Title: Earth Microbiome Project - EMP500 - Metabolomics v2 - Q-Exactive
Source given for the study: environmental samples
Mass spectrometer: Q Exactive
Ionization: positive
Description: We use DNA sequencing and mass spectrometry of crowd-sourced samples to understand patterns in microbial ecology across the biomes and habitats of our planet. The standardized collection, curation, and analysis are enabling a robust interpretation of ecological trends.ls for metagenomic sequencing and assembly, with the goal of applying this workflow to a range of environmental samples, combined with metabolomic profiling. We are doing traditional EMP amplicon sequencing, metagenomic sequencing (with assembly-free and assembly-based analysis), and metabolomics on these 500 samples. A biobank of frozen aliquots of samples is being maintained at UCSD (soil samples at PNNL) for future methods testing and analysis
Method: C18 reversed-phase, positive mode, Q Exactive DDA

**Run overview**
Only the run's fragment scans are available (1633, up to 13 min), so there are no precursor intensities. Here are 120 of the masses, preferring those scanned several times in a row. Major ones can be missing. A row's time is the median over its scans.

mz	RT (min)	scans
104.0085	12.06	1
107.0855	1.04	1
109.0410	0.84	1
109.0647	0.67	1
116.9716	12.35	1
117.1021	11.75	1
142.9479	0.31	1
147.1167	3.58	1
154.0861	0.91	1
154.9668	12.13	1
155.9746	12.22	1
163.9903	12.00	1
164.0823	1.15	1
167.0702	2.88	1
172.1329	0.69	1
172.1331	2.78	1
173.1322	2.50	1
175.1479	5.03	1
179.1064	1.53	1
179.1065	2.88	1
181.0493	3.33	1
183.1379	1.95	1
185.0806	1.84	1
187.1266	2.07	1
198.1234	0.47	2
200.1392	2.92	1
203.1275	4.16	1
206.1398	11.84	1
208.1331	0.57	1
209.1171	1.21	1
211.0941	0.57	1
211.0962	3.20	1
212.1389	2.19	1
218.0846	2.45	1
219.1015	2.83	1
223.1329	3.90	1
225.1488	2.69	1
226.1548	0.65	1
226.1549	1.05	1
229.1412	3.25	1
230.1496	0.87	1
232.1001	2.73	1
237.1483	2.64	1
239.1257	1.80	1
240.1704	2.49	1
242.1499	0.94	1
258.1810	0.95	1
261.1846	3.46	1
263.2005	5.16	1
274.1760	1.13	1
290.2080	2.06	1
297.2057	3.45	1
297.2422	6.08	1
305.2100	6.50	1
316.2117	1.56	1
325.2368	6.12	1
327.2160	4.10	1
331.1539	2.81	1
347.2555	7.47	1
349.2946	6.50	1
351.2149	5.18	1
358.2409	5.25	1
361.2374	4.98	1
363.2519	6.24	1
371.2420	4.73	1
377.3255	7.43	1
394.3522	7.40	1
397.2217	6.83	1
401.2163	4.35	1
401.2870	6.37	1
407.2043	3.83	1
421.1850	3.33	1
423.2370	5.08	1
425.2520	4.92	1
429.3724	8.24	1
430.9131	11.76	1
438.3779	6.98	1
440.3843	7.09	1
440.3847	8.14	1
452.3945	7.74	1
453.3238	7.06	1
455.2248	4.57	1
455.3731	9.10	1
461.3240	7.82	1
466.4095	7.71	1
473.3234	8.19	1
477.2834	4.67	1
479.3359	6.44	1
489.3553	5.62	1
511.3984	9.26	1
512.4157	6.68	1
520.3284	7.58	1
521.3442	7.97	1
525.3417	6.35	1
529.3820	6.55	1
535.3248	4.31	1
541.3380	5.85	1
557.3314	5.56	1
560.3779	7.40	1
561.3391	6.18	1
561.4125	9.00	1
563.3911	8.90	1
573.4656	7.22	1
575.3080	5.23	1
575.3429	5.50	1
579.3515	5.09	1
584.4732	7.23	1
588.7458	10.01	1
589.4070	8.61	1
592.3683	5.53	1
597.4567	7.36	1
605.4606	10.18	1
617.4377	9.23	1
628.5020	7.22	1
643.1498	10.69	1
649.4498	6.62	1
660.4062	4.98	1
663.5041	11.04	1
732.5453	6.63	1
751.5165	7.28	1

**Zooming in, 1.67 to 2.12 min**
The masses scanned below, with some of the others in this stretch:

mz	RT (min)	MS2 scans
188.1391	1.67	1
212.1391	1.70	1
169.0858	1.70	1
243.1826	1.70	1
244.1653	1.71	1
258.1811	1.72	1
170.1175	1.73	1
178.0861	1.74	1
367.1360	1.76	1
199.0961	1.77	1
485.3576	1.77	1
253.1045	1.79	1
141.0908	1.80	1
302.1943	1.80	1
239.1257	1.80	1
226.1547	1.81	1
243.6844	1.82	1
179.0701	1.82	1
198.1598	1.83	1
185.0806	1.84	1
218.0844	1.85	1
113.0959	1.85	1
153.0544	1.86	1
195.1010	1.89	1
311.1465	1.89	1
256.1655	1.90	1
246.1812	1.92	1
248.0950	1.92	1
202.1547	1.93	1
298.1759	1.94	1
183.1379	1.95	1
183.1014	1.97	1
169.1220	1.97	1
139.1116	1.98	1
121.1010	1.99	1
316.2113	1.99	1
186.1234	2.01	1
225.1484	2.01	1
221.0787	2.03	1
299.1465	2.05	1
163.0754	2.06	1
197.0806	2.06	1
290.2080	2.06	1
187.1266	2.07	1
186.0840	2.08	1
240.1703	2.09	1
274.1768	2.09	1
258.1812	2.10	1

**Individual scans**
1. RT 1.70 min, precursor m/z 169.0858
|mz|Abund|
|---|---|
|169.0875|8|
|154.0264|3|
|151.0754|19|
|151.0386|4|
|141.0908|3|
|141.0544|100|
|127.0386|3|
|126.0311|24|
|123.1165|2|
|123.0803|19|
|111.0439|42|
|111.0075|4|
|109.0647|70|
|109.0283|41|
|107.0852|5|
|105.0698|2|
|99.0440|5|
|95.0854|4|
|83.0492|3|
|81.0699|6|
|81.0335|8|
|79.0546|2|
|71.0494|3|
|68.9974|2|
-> The ion is C9H13O3+. Confidence 1.00.
Fragment ions: m/z 81.0335 C5H5O+; m/z 81.0699 C6H9+; m/z 99.0440 C5H7O2+; m/z 107.0852 C8H11+; m/z 109.0283 C6H5O2+; m/z 109.0647 C7H9O+; m/z 111.0075 C5H3O3+; m/z 111.0439 C6H7O2+; m/z 123.0803 C8H11O+; m/z 126.0311 C6H6O3+•; m/z 141.0544 C7H9O3+; m/z 151.0754 C9H11O2+; m/z 169.0875 C9H13O3+ (precursor)

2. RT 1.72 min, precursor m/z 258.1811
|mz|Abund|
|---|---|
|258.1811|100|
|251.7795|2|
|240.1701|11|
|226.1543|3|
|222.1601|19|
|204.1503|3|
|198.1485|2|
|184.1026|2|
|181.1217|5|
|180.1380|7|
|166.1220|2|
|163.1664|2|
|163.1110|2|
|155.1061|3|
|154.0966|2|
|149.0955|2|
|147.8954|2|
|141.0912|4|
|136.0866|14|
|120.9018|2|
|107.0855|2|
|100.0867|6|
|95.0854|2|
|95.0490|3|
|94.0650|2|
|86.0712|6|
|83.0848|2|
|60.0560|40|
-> Tentative composition C12H24N3O3+. Confidence 0.64.
Fragment ions: m/z 83.0848 C6H11+; m/z 86.0712 C3H8N3+; m/z 94.0650 C6H8N+; m/z 95.0490 C6H7O+; m/z 95.0854 C7H11+; m/z 100.0867 C4H10N3+; m/z 107.0855 C8H11+; m/z 136.0866 C7H10N3+; m/z 141.0912 C8H13O2+; m/z 149.0955 C10H13O+; m/z 154.0966 C7H12N3O+; m/z 155.1061 C9H15O2+; m/z 163.1110 C11H15O+; m/z 166.1220 C10H16NO+; m/z 180.1380 C11H18NO+; m/z 181.1217 C11H17O2+; m/z 198.1485 C11H20NO2+; m/z 204.1503 C12H18N3+; m/z 222.1601 C12H20N3O+; m/z 226.1543 C11H20N3O2+; m/z 240.1701 C12H22N3O2+; m/z 258.1811 C12H24N3O3+ (precursor)

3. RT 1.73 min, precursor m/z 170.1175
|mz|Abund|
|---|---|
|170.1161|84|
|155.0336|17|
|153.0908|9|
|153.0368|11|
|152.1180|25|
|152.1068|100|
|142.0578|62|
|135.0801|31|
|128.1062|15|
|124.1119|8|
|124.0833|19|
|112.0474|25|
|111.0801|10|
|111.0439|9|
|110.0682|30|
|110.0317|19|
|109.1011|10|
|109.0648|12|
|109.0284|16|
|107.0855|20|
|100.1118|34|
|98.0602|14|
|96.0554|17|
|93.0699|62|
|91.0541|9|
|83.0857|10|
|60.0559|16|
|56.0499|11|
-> The ion is C9H16NO2+. Confidence 0.99.
Fragment ions: m/z 56.0499 C3H6N+; m/z 83.0857 C6H11+; m/z 91.0541 C7H7+; m/z 93.0699 C7H9+; m/z 98.0602 C5H8NO+; m/z 100.1118 C6H14N+; m/z 107.0855 C8H11+; m/z 109.0648 C7H9O+; m/z 109.1011 C8H13+; m/z 111.0439 C6H7O2+; m/z 111.0801 C7H11O+; m/z 124.1119 C8H14N+; m/z 128.1062 C7H14NO+; m/z 135.0801 C9H11O+; m/z 152.1068 C9H14NO+; m/z 153.0908 C9H13O2+; m/z 170.1161 C9H16NO2+ (precursor)

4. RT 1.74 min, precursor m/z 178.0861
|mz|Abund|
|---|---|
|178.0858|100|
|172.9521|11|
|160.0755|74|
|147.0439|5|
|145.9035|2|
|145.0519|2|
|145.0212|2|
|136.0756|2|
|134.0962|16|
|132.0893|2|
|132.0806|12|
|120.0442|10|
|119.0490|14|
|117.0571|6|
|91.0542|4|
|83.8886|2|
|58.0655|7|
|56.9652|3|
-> The ion is C10H12NO2+. Confidence 0.99.
Fragment ions: m/z 58.0655 C3H8N+; m/z 91.0542 C7H7+; m/z 119.0490 C8H7O+; m/z 120.0442 C7H6NO+; m/z 132.0806 C9H10N+; m/z 134.0962 C9H12N+; m/z 147.0439 C9H7O2+; m/z 160.0755 C10H10NO+; m/z 178.0858 C10H12NO2+ (precursor)

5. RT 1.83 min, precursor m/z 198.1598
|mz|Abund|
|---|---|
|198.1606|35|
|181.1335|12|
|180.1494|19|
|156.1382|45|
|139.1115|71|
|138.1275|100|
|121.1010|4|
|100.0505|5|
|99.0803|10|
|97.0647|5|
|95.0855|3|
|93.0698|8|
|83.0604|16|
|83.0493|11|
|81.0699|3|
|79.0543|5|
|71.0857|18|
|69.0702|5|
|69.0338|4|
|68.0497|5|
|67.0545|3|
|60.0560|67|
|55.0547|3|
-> The ion is C10H20N3O+. Confidence 0.98.
Fragment ions: m/z 68.0497 C4H6N+; m/z 69.0702 C5H9+; m/z 71.0857 C5H11+; m/z 79.0543 C6H7+; m/z 83.0493 C5H7O+; m/z 83.0604 C4H7N2+; m/z 93.0698 C7H9+; m/z 97.0647 C6H9O+; m/z 99.0803 C6H11O+; m/z 100.0505 C3H6N3O+; m/z 138.1275 C9H16N+; m/z 139.1115 C9H15O+; m/z 156.1382 C9H18NO+; m/z 180.1494 C10H18N3+; m/z 181.1335 C10H17N2O+; m/z 198.1606 C10H20N3O+ (precursor)

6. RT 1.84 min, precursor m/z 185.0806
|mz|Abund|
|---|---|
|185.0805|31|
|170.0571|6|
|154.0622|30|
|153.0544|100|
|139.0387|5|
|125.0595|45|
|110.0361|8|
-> 3,4,5-Trimethoxyphenol, C9H12O4, [M+H]+, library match (level 2). SMILES COc1cc(O)cc(OC)c1OC. Compound class: Phenols.
Fragment ions: m/z 125.0595 C7H9O2+; m/z 139.0387 C7H7O3+; m/z 153.0544 C8H9O3+; m/z 154.0622 C8H10O3+•; m/z 185.0805 C9H13O4+ (precursor)

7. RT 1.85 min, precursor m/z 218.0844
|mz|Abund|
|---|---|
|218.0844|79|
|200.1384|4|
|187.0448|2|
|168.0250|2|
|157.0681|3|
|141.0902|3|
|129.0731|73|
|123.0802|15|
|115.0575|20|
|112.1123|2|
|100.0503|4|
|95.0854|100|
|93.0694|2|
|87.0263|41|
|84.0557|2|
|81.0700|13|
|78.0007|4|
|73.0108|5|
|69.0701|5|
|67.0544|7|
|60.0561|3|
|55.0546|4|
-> The ion is C9H16NO3S+. Confidence 0.99.
Fragment ions: m/z 55.0546 C4H7+; m/z 67.0544 C5H7+; m/z 69.0701 C5H9+; m/z 73.0108 C3H5S+; m/z 81.0700 C6H9+; m/z 87.0263 C4H7S+; m/z 95.0854 C7H11+; m/z 115.0575 C6H11S+; m/z 123.0802 C8H11O+; m/z 129.0731 C7H13S+; m/z 218.0844 C9H16NO3S+ (precursor)

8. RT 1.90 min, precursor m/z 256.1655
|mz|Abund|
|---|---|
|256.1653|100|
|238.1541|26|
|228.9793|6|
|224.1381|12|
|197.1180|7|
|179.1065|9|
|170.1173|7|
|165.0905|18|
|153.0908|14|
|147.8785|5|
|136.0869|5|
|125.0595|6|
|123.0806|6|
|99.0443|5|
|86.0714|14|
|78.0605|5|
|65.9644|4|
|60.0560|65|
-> Tentative composition C12H22N3O3+. Confidence 0.68.
Fragment ions: m/z 86.0714 C3H8N3+; m/z 99.0443 C5H7O2+; m/z 123.0806 C8H11O+; m/z 125.0595 C7H9O2+; m/z 136.0869 C7H10N3+; m/z 153.0908 C9H13O2+; m/z 165.0905 C10H13O2+; m/z 170.1173 C9H16NO2+; m/z 179.1065 C11H15O2+; m/z 197.1180 C11H17O3+; m/z 224.1381 C11H18N3O2+; m/z 238.1541 C12H20N3O2+; m/z 256.1653 C12H22N3O3+ (precursor)

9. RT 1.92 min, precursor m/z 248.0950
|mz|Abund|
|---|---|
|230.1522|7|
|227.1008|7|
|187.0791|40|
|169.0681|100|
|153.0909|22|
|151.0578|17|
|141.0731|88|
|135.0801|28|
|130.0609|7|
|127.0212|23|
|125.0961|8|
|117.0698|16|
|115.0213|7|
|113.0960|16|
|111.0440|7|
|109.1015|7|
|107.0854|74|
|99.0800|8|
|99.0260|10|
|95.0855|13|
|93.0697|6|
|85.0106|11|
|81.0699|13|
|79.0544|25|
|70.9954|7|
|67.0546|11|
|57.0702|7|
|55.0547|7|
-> The ion is C10H18NO4S+. Confidence 0.98.
Fragment ions: m/z 55.0547 C4H7+; m/z 57.0702 C4H9+; m/z 67.0546 C5H7+; m/z 70.9954 C3H3S+; m/z 79.0544 C6H7+; m/z 81.0699 C6H9+; m/z 85.0106 C4H5S+; m/z 93.0697 C7H9+; m/z 95.0855 C7H11+; m/z 99.0260 C5H7S+; m/z 99.0800 C6H11O+; m/z 107.0854 C8H11+; m/z 109.1015 C8H13+; m/z 111.0440 C6H7O2+; m/z 113.0960 C7H13O+; m/z 115.0213 C5H7OS+; m/z 117.0698 C9H9+; m/z 127.0212 C6H7OS+; m/z 135.0801 C9H11O+; m/z 141.0731 C8H13S+; m/z 151.0578 C9H11S+; m/z 153.0909 C9H13O2+; m/z 169.0681 C9H13OS+; m/z 187.0791 C9H15O2S+

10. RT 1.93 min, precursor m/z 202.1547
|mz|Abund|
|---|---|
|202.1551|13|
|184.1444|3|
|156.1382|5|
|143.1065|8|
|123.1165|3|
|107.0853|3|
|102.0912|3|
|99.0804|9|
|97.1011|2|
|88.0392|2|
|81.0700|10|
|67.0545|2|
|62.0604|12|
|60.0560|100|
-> The ion is C9H20N3O2+. Confidence 0.99.
Fragment ions: m/z 81.0700 C6H9+; m/z 99.0804 C6H11O+; m/z 143.1065 C8H15O2+; m/z 202.1551 C9H20N3O2+ (precursor)

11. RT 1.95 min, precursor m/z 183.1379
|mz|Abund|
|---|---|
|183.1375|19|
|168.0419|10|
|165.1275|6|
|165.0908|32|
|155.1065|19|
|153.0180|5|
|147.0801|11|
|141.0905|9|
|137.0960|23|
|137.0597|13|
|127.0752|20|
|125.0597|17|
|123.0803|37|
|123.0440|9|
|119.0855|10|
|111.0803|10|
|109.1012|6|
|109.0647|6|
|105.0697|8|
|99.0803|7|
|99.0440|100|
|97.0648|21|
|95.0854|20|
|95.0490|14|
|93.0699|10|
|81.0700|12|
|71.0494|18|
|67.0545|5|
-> The ion is C11H19O2+. Confidence 1.00.
Fragment ions: m/z 67.0545 C5H7+; m/z 71.0494 C4H7O+; m/z 81.0700 C6H9+; m/z 93.0699 C7H9+; m/z 95.0490 C6H7O+; m/z 95.0854 C7H11+; m/z 97.0648 C6H9O+; m/z 99.0440 C5H7O2+; m/z 99.0803 C6H11O+; m/z 105.0697 C8H9+; m/z 109.0647 C7H9O+; m/z 109.1012 C8H13+; m/z 111.0803 C7H11O+; m/z 119.0855 C9H11+; m/z 123.0803 C8H11O+; m/z 125.0597 C7H9O2+; m/z 127.0752 C7H11O2+; m/z 137.0960 C9H13O+; m/z 141.0905 C8H13O2+; m/z 155.1065 C9H15O2+; m/z 165.1275 C11H17O+; m/z 183.1375 C11H19O2+ (precursor)

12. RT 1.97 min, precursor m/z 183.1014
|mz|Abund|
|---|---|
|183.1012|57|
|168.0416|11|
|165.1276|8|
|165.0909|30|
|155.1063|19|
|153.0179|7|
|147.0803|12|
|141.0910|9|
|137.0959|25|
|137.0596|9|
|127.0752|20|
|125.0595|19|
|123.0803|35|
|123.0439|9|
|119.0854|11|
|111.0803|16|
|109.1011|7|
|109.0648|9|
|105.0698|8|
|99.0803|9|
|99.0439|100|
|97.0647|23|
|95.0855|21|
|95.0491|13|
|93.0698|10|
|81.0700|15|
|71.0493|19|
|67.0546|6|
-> The ion is C10H15O3+. Confidence 0.97.
Fragment ions: m/z 67.0546 C5H7+; m/z 71.0493 C4H7O+; m/z 81.0700 C6H9+; m/z 93.0698 C7H9+; m/z 95.0491 C6H7O+; m/z 95.0855 C7H11+; m/z 97.0647 C6H9O+; m/z 99.0439 C5H7O2+; m/z 99.0803 C6H11O+; m/z 105.0698 C8H9+; m/z 109.0648 C7H9O+; m/z 109.1011 C8H13+; m/z 111.0803 C7H11O+; m/z 119.0854 C9H11+; m/z 123.0439 C7H7O2+; m/z 123.0803 C8H11O+; m/z 125.0595 C7H9O2+; m/z 127.0752 C7H11O2+; m/z 137.0596 C8H9O2+; m/z 137.0959 C9H13O+; m/z 141.0910 C8H13O2+; m/z 147.0803 C10H11O+; m/z 155.1063 C9H15O2+; m/z 165.0909 C10H13O2+; m/z 183.1012 C10H15O3+ (precursor)

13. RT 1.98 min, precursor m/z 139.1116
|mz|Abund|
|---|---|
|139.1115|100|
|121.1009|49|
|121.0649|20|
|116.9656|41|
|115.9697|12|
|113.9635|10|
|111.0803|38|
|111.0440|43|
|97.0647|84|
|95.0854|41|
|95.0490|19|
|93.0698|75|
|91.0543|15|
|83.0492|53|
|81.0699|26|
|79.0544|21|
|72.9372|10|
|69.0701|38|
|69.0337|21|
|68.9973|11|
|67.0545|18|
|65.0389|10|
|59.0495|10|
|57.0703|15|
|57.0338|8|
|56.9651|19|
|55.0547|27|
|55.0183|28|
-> The ion is C9H15O+. Confidence 1.00.
Fragment ions: m/z 55.0183 C3H3O+; m/z 55.0547 C4H7+; m/z 57.0338 C3H5O+; m/z 57.0703 C4H9+; m/z 59.0495 C3H7O+; m/z 65.0389 C5H5+; m/z 67.0545 C5H7+; m/z 69.0337 C4H5O+; m/z 69.0701 C5H9+; m/z 79.0544 C6H7+; m/z 81.0699 C6H9+; m/z 83.0492 C5H7O+; m/z 91.0543 C7H7+; m/z 93.0698 C7H9+; m/z 95.0490 C6H7O+; m/z 95.0854 C7H11+; m/z 97.0647 C6H9O+; m/z 111.0803 C7H11O+; m/z 121.1009 C9H13+; m/z 139.1115 C9H15O+ (precursor)

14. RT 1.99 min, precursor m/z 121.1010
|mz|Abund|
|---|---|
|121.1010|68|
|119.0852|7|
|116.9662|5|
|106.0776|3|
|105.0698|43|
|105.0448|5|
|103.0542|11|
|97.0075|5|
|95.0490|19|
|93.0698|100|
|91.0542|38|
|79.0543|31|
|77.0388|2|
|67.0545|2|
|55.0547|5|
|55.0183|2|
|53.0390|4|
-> The ion is C9H13+. Confidence 1.00.
Ranked candidates for C9H14O [M+H-H2O]+: 0.06 2-methylocta-3,5,7-trien-2-ol, C=CC=CC=CC(C)(C)O; 0.06 nona-3,5,7-trien-2-ol, CC=CC=CC=CC(C)O; 0.04 2,6-dimethylhept-5-en-3-yn-2-ol, CC(C)=CC#CC(C)(C)O; 0.84 something else
Fragment ions: m/z 55.0547 C4H7+; m/z 79.0543 C6H7+; m/z 91.0542 C7H7+; m/z 93.0698 C7H9+; m/z 105.0698 C8H9+; m/z 121.1010 C9H13+ (precursor)

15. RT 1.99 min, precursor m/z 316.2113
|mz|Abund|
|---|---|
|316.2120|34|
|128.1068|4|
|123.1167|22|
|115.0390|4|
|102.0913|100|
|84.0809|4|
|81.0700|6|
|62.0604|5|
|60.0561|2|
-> C16H30NO5+; most likely C16H29NO5 as [M+H]+. No structure assigned. Confidence 0.91. Class: Fatty Acyls.
Ranked candidates for C16H29NO5 [M+H]+: 0.11 COC(=O)CCC(=O)OCCN1C(C)(C)CC(O)CC1(C)C; 0.03 CC1(C)CC(OC(=O)CCCC(=O)O)CC(C)(C)N1CCO (in silico); 0.03 COC(=O)CCC(=O)OC1CC(C)(C)N(CCO)C(C)(C)C1 (in silico); 0.83 something else
Fragment ions: m/z 62.0604 C2H8NO+; m/z 81.0700 C6H9+; m/z 102.0913 C5H12NO+; m/z 115.0390 C5H7O3+; m/z 123.1167 C9H15+; m/z 316.2120 C16H30NO5+ (precursor)

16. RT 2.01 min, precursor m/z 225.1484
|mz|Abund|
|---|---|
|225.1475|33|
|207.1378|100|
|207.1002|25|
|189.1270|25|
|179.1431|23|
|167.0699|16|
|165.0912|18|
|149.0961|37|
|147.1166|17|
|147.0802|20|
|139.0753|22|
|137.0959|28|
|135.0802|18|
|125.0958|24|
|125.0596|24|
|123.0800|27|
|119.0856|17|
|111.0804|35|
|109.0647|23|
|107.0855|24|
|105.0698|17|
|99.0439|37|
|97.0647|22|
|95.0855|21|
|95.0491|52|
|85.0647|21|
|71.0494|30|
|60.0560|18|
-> C13H21O3+; most likely C13H20O3 as [M+H]+. No structure assigned. Confidence 0.88.
Fragment ions: m/z 71.0494 C4H7O+; m/z 85.0647 C5H9O+; m/z 95.0491 C6H7O+; m/z 95.0855 C7H11+; m/z 97.0647 C6H9O+; m/z 99.0439 C5H7O2+; m/z 105.0698 C8H9+; m/z 107.0855 C8H11+; m/z 109.0647 C7H9O+; m/z 111.0804 C7H11O+; m/z 119.0856 C9H11+; m/z 123.0800 C8H11O+; m/z 125.0596 C7H9O2+; m/z 135.0802 C9H11O+; m/z 137.0959 C9H13O+; m/z 139.0753 C8H11O2+; m/z 147.0802 C10H11O+; m/z 147.1166 C11H15+; m/z 149.0961 C10H13O+; m/z 165.0912 C10H13O2+; m/z 167.0699 C9H11O3+; m/z 179.1431 C12H19O+; m/z 189.1270 C13H17O+; m/z 207.1378 C13H19O2+; m/z 225.1475 C13H21O3+ (precursor)

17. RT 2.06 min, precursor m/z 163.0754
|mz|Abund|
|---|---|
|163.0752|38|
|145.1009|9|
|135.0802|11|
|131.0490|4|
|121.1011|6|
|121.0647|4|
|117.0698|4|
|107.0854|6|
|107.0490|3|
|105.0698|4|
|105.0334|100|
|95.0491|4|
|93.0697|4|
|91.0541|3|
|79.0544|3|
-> The ion is C10H11O2+. Confidence 1.00.
Fragment ions: m/z 93.0697 C7H9+; m/z 105.0334 C7H5O+; m/z 107.0854 C8H11+; m/z 117.0698 C9H9+; m/z 121.0647 C8H9O+; m/z 135.0802 C9H11O+; m/z 163.0752 C10H11O2+ (precursor)

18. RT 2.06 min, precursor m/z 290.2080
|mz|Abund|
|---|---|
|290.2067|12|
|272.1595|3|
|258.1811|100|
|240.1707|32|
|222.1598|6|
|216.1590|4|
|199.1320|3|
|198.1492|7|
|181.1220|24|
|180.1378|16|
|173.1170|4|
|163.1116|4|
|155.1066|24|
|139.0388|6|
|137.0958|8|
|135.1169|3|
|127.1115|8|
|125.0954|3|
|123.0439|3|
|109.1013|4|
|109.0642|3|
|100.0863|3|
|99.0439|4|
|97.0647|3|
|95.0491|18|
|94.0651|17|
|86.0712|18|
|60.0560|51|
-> Precursor loses CH4O to 258.1811. Fragments with one fitting formula: 155.1066 C9H15O2+, 137.0958 C9H13O+, 127.1115 C8H15O+, 95.0491 C6H7O+, 94.0651 C6H8N+, 86.0712 C3H8N3+.

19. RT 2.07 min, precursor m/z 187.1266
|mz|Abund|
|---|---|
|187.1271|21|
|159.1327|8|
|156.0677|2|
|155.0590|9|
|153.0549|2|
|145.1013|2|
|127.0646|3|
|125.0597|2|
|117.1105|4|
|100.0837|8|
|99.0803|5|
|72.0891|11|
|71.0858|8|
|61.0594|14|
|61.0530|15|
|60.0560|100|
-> Tentative composition C8H16N3O2+. The selected precursor is its M+1 isotope peak. Confidence 0.90.

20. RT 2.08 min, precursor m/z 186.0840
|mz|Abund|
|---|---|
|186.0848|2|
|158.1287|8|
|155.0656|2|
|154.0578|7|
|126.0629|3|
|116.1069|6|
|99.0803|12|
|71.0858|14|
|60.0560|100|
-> [M+H]+ of C9H12O4; a weak lead is 3,4,5-Trimethoxyphenol, COc1cc(O)cc(OC)c1OC or something close to it. The selected precursor is its M+1 isotope peak. Confidence 0.66.

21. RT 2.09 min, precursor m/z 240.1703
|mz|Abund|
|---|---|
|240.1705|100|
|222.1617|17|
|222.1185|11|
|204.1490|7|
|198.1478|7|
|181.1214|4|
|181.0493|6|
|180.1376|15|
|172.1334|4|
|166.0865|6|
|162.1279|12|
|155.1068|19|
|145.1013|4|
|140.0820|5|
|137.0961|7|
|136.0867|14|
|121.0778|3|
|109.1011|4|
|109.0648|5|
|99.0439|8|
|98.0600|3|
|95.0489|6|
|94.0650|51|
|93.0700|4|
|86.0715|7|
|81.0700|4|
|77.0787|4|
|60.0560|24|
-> The ion is C12H22N3O2+. Confidence 0.97.
Fragment ions: m/z 81.0700 C6H9+; m/z 86.0715 C3H8N3+; m/z 93.0700 C7H9+; m/z 94.0650 C6H8N+; m/z 95.0489 C6H7O+; m/z 98.0600 C5H8NO+; m/z 99.0439 C5H7O2+; m/z 109.0648 C7H9O+; m/z 109.1011 C8H13+; m/z 136.0867 C7H10N3+; m/z 137.0961 C9H13O+; m/z 140.0820 C6H10N3O+; m/z 145.1013 C11H13+; m/z 155.1068 C9H15O2+; m/z 162.1279 C11H16N+; m/z 166.0865 C9H12NO2+; m/z 172.1334 C9H18NO2+; m/z 180.1376 C11H18NO+; m/z 181.1214 C11H17O2+; m/z 198.1478 C11H20NO2+; m/z 204.1490 C12H18N3+; m/z 240.1705 C12H22N3O2+ (precursor)

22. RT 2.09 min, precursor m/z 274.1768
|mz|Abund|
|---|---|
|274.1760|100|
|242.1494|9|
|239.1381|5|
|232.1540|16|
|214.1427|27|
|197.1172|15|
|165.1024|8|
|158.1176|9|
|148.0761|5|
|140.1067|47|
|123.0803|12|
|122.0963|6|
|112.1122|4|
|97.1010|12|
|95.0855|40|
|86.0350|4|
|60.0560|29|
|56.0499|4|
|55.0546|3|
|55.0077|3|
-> C12H24N3O4+; most likely C12H23N3O4 as [M+H]+. No structure assigned. Confidence 0.79.
Fragment ions: m/z 55.0546 C4H7+; m/z 56.0499 C3H6N+; m/z 95.0855 C7H11+; m/z 97.1010 C7H13+; m/z 112.1122 C7H14N+; m/z 122.0963 C8H12N+; m/z 123.0803 C8H11O+; m/z 140.1067 C8H14NO+; m/z 148.0761 C9H10NO+; m/z 158.1176 C8H16NO2+; m/z 165.1024 C9H13N2O+; m/z 197.1172 C11H17O3+; m/z 214.1427 C11H20NO3+; m/z 232.1540 C11H22NO4+; m/z 239.1381 C12H19N2O3+; m/z 242.1494 C11H20N3O3+; m/z 274.1760 C12H24N3O4+ (precursor)

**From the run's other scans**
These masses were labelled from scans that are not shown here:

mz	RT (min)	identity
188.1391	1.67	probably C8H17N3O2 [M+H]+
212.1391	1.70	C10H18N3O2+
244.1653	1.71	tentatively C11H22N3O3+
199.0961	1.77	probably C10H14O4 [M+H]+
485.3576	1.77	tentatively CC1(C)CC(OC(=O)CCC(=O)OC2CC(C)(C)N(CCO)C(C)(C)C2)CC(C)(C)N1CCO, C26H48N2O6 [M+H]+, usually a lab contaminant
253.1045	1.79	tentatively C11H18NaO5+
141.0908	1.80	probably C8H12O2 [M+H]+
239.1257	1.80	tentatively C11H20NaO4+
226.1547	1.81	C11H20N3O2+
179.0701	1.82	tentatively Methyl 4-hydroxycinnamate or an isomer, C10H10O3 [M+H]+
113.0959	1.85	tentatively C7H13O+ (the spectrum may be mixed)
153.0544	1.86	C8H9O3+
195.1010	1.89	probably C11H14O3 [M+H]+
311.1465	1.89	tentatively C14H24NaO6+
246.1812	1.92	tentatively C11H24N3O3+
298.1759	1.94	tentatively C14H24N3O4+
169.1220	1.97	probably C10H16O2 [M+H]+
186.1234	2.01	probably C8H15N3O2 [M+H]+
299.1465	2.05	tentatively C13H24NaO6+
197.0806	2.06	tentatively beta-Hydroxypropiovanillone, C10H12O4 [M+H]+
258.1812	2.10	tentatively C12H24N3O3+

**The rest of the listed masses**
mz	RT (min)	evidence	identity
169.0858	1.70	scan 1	C9H13O3+
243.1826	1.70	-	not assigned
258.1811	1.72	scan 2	tentatively C12H24N3O3+
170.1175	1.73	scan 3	C9H16NO2+
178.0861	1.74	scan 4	C10H12NO2+
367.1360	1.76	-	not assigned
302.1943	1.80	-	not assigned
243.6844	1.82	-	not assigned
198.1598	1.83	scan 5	C10H20N3O+
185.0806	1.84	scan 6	putatively 3,4,5-Trimethoxyphenol, C9H12O4 [M+H]+
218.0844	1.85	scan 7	C9H16NO3S+
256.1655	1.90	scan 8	tentatively C12H22N3O3+
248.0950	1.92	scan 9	C10H18NO4S+
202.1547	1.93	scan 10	C9H20N3O2+
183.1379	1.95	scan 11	C11H19O2+
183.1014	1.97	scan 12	C10H15O3+
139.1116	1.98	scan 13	C9H15O+
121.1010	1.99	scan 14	C9H13+
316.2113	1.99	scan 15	probably C16H29NO5 [M+H]+
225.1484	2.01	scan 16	probably C13H20O3 [M+H]+
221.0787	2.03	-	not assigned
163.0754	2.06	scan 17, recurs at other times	C10H11O2+ (perhaps background, or a peak's tail)
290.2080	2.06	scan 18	not assigned
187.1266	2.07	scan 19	perhaps an isotope peak of C8H16N3O2+
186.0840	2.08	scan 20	perhaps an isotope peak of C9H13O4+
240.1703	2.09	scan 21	C12H22N3O2+
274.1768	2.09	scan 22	probably C12H23N3O4 [M+H]+